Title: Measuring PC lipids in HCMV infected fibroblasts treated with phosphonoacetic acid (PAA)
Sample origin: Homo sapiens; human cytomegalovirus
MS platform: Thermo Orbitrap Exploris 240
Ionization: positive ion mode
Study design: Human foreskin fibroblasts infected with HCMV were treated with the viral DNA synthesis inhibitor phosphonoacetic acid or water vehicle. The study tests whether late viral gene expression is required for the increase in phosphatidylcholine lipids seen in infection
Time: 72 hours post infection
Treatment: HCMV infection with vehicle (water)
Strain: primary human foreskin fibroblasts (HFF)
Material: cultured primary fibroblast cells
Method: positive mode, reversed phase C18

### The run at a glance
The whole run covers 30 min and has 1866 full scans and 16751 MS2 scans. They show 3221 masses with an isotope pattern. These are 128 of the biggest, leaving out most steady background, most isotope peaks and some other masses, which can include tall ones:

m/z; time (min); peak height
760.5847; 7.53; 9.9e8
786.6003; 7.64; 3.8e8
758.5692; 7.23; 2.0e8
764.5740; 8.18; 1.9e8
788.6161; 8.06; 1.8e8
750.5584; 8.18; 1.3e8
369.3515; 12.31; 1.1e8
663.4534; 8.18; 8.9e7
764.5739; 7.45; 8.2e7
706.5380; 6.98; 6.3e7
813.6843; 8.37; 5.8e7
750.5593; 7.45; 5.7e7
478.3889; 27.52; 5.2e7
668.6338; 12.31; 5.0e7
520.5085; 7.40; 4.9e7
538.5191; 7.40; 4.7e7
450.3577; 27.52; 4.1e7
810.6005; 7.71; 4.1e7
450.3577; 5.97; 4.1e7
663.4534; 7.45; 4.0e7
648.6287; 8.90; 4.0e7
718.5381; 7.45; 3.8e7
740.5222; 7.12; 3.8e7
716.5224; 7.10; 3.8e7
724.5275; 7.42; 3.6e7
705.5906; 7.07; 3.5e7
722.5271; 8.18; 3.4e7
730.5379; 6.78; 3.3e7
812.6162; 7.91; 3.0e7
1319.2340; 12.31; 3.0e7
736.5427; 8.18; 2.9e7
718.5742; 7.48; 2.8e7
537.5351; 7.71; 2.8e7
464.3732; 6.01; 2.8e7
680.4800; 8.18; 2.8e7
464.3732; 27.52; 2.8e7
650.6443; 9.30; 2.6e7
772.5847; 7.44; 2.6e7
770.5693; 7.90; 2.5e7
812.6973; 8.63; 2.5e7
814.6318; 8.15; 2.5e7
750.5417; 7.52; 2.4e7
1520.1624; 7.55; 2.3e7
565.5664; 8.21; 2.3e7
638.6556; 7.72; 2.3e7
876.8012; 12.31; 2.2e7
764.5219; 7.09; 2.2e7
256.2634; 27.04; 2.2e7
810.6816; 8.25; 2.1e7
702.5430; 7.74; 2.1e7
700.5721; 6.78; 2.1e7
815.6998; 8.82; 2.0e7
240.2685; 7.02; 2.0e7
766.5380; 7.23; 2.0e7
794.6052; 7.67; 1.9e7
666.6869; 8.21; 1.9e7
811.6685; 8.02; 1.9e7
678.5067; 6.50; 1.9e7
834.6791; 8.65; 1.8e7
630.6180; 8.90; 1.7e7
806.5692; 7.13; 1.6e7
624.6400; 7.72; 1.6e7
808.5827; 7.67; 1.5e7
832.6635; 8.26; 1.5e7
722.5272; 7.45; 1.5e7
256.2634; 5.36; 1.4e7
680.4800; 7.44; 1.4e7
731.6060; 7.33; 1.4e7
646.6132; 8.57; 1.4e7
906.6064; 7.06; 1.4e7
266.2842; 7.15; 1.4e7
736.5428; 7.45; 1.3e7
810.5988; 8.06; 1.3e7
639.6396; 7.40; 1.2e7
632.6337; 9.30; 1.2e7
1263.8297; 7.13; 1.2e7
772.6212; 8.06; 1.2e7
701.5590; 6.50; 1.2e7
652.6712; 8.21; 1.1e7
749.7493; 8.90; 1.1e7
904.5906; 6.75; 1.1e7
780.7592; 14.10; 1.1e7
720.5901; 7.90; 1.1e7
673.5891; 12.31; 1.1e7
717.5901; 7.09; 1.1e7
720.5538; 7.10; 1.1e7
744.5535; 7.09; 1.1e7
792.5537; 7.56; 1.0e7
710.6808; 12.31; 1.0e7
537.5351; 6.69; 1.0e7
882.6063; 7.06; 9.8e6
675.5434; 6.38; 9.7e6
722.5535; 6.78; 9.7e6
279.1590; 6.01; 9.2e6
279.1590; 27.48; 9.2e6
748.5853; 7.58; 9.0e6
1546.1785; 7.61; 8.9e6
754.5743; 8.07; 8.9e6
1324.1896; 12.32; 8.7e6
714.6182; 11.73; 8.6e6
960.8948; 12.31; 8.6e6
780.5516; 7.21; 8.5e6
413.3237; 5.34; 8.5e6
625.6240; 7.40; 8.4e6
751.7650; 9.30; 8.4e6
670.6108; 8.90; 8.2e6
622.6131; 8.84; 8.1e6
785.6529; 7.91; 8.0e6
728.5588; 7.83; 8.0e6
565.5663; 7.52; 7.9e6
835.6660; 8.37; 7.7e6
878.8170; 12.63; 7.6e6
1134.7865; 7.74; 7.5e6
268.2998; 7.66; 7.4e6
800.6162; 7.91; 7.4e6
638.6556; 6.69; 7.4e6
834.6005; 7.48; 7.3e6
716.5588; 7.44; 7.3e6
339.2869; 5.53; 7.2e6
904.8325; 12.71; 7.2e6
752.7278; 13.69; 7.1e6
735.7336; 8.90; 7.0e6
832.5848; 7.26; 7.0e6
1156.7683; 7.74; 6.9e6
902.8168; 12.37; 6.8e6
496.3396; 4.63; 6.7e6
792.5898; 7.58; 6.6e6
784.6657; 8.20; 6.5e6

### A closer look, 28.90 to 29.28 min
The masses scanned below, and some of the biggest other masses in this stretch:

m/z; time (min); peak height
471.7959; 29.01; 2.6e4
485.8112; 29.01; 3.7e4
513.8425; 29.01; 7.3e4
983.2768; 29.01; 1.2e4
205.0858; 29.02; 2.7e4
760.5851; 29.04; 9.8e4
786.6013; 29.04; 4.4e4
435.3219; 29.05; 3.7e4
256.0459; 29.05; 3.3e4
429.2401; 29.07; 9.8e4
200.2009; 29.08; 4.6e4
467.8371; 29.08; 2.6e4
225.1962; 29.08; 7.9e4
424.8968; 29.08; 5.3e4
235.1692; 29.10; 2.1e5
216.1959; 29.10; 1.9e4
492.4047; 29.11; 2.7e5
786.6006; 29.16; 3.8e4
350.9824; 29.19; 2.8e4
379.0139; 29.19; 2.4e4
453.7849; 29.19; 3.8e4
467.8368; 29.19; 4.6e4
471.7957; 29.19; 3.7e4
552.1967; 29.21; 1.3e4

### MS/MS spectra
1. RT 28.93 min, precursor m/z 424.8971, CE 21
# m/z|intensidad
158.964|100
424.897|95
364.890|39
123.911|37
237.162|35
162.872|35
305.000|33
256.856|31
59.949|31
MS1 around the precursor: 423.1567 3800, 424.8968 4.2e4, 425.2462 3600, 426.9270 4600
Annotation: Reads as inorganic or metal-containing ion. Confidence 0.65.

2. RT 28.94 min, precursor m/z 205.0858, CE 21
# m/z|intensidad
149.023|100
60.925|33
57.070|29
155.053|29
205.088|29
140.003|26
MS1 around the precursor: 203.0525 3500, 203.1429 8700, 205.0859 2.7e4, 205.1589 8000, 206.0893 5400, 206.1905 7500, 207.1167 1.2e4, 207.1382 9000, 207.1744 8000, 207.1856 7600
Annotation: The ion is C12H13O3+. Confidence 0.92.
Peak assignments: 57.070: C4H9+ (C8H4O3 lost); 149.023: C8H5O3+ (C4H8 lost); 205.088: C12H13O3+ (precursor)

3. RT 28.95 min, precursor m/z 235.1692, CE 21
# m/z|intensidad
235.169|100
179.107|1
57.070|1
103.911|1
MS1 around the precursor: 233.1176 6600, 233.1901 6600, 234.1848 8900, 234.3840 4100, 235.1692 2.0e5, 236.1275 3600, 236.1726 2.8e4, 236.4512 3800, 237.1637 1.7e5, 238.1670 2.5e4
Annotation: [M+H]+ of C15H22O2; a weak lead is 3,5-Ditert-butyl-4-hydroxybenzaldehyde, CC(C)(C)c1cc(C=O)cc(C(C)(C)C)c1O or something close to it. Confidence 0.52.
Candidates for C15H22O2 [M+H]+, with the chance of each: 3,5-Ditert-butyl-4-hydroxybenzaldehyde, CC(C)(C)c1cc(C=O)cc(C(C)(C)C)c1O, p=0.48; 3,5-Di-tert-butylsalicylaldehyde, CC(C)(C)c1cc(C=O)c(O)c(C(C)(C)C)c1, p=0.14; other, p=0.38
Peak assignments: 57.070: C4H9+ (C11H14O2 lost); 179.107: C11H15O2+ (C4H8 lost); 235.169: C15H23O2+ (precursor)

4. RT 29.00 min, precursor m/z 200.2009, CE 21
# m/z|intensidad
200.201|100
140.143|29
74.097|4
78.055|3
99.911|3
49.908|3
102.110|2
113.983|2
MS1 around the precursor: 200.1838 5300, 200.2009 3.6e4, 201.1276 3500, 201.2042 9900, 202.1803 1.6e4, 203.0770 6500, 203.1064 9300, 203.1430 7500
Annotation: The ion is C12H26NO+. Confidence 0.96.
Peak assignments: 74.097: C4H12N+ (C8H14O lost); 140.143: C9H18N+ (C3H8O lost); 200.201: C12H26NO+ (precursor)

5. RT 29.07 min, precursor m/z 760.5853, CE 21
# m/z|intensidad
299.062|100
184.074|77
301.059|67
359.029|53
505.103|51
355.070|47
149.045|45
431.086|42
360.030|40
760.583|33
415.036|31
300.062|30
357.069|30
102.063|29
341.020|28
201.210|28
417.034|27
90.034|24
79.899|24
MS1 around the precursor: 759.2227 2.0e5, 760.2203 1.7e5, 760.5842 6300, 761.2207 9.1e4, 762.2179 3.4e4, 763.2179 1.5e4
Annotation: Ion formula probably C42H83NO8P+. The spectrum may be mixed.

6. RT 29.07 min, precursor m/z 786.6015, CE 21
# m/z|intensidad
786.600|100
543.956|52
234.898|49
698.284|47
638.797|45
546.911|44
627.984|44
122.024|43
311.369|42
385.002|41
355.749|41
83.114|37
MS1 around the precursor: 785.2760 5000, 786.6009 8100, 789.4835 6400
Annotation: Ion formula probably C44H85NO8P+. A better scan would help confirm this. Some main peaks are unassigned, so the spectrum may be mixed.

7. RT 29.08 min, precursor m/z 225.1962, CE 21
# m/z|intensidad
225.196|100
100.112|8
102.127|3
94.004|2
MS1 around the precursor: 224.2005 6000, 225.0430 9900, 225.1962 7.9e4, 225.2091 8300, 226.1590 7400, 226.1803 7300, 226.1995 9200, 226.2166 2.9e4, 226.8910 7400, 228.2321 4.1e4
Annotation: Likely formula C13H24N2O ([M+H]+, ion C13H25N2O+). Confidence 0.78.
Candidates for C13H24N2O [M+H]+, with the chance of each: Dicyclohexylurea, O=C(NC1CCCCC1)NC1CCCCC1, p=0.36; other, p=0.64
Peak assignments: 100.112: C6H14N+ (C7H11NO lost); 102.127: C6H16N+ (C7H9NO lost); 225.196: C13H25N2O+ (precursor)

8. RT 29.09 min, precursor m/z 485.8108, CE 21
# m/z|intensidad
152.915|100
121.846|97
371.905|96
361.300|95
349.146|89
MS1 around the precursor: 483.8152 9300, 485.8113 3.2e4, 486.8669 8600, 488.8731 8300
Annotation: Reads as inorganic or metal-containing ion. Confidence 0.65.

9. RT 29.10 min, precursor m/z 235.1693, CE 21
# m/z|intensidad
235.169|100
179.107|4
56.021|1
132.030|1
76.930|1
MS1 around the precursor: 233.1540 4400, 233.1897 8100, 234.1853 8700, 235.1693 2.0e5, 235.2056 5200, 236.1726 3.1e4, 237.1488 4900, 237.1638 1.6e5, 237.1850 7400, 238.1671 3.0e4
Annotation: Ion formula probably C15H23O2+. Confidence 0.85.
Peak assignments: 179.107: C11H15O2+ (C4H8 lost); 235.169: C15H23O2+ (precursor)

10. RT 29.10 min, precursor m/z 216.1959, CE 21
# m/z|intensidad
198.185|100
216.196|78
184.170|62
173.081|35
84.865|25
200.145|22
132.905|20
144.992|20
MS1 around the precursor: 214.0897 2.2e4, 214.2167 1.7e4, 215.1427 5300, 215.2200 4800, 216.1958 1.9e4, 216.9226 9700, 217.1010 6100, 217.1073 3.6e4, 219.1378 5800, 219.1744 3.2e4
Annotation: The ion is C12H26NO2+. A better scan would help confirm this. Confidence 0.97.
Peak assignments: 184.170: C11H22NO+ (CH4O lost); 198.185: C12H24NO+ (H2O lost); 216.196: C12H26NO2+ (precursor)

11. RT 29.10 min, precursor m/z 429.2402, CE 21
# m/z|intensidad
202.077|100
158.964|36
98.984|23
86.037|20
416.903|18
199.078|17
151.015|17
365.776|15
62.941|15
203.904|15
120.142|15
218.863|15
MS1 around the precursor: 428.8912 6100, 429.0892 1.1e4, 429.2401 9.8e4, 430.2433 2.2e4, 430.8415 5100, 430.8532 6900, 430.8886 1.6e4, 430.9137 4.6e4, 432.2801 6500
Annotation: Reads as siloxane background ion. A better scan would help confirm this. Confidence 0.93.

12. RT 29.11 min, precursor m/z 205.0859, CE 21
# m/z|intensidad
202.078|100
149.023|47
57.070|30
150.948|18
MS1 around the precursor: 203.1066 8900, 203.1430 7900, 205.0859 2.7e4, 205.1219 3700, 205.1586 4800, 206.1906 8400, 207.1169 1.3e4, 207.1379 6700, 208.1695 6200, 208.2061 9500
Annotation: Ion formula probably C12H13O3+.

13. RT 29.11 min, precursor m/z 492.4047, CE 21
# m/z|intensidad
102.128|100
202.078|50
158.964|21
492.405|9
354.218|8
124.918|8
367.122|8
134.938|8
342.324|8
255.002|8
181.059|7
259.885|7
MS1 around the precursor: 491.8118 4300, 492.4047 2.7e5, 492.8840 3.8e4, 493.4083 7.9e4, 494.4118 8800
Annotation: [M+H]+ of C30H53NO4; a weak lead is CCCCCCNC(=O)CCC(C)C1CCC2C3C(O)CC4CC(O)CCC4(C)C3CC(O)C12C or something close to it. A better scan would help confirm this. Confidence 0.67.
Candidates for C30H53NO4 [M+H]+, with the chance of each: CCCCCCNC(=O)CCC(C)C1CCC2C3C(O)CC4CC(O)CCC4(C)C3CC(O)C12C, p=0.36; CCCCCCNC(=O)CCC(C)C1CCC2C3C(O)C(O)C4CC(O)CCC4(C)C3CCC12C (in silico), p=0.05; other, p=0.59
Peak assignments: 102.128: C6H16N+; 492.405: C30H54NO4+ (precursor)

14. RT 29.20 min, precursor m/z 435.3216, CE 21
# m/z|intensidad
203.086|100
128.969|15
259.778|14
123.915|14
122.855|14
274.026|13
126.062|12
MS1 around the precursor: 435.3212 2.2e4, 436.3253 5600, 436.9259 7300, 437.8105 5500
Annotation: Formula candidates: C25H43N2O4+, score 0.30.

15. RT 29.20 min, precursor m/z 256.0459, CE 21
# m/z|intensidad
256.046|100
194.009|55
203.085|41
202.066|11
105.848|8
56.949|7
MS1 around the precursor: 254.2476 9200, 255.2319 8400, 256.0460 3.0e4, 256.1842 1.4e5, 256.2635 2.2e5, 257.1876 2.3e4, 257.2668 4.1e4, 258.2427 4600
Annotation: Ion formula probably C11H14NO2S2+. A better scan would help confirm this. The spectrum may be mixed.

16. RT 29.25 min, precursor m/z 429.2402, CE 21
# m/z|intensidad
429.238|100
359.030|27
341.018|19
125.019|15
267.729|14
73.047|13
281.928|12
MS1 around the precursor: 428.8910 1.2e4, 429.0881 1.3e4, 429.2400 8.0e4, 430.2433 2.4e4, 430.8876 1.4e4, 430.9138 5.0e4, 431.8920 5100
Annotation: Reads as siloxane background ion. A better scan would help confirm this. Confidence 0.93.

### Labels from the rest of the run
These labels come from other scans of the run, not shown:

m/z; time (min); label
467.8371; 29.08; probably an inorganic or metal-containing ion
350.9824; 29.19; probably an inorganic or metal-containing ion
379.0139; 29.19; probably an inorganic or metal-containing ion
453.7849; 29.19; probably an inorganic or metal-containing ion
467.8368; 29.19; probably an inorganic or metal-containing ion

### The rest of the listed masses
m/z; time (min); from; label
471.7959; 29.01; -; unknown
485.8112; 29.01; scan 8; probably an inorganic or metal-containing ion
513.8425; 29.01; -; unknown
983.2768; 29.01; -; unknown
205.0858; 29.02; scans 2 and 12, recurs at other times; C12H13O3+ (perhaps background, or a peak's tail)
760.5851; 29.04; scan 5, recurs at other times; tentatively C42H83NO8P+ (the spectrum may be mixed) (perhaps background, or a peak's tail)
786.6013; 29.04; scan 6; tentatively C44H85NO8P+ (the spectrum may be mixed)
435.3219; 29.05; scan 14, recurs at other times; unknown (perhaps background, or a peak's tail)
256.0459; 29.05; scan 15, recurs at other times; tentatively C11H14NO2S2+ (the spectrum may be mixed) (perhaps background, or a peak's tail)
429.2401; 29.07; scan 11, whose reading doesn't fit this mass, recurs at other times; unknown (perhaps background, or a peak's tail)
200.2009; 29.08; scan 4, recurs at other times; C12H26NO+ (perhaps background, or a peak's tail)
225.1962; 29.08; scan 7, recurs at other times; probably C13H24N2O [M+H]+ (perhaps background, or a peak's tail)
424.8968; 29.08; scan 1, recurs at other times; probably an inorganic or metal-containing ion (perhaps background, or a peak's tail)
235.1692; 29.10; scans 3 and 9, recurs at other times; tentatively 3,5-Ditert-butyl-4-hydroxybenzaldehyde or an isomer, C15H22O2 [M+H]+, usually a lab contaminant (perhaps background, or a peak's tail)
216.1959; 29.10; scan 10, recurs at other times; probably C12H26NO2+ (perhaps background, or a peak's tail)
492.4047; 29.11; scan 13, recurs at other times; tentatively CCCCCCNC(=O)CCC(C)C1CCC2C3C(O)CC4CC(O)CCC4(C)C3CC(O)C12C or an isomer, C30H53NO4 [M+H]+ (perhaps background, or a peak's tail)
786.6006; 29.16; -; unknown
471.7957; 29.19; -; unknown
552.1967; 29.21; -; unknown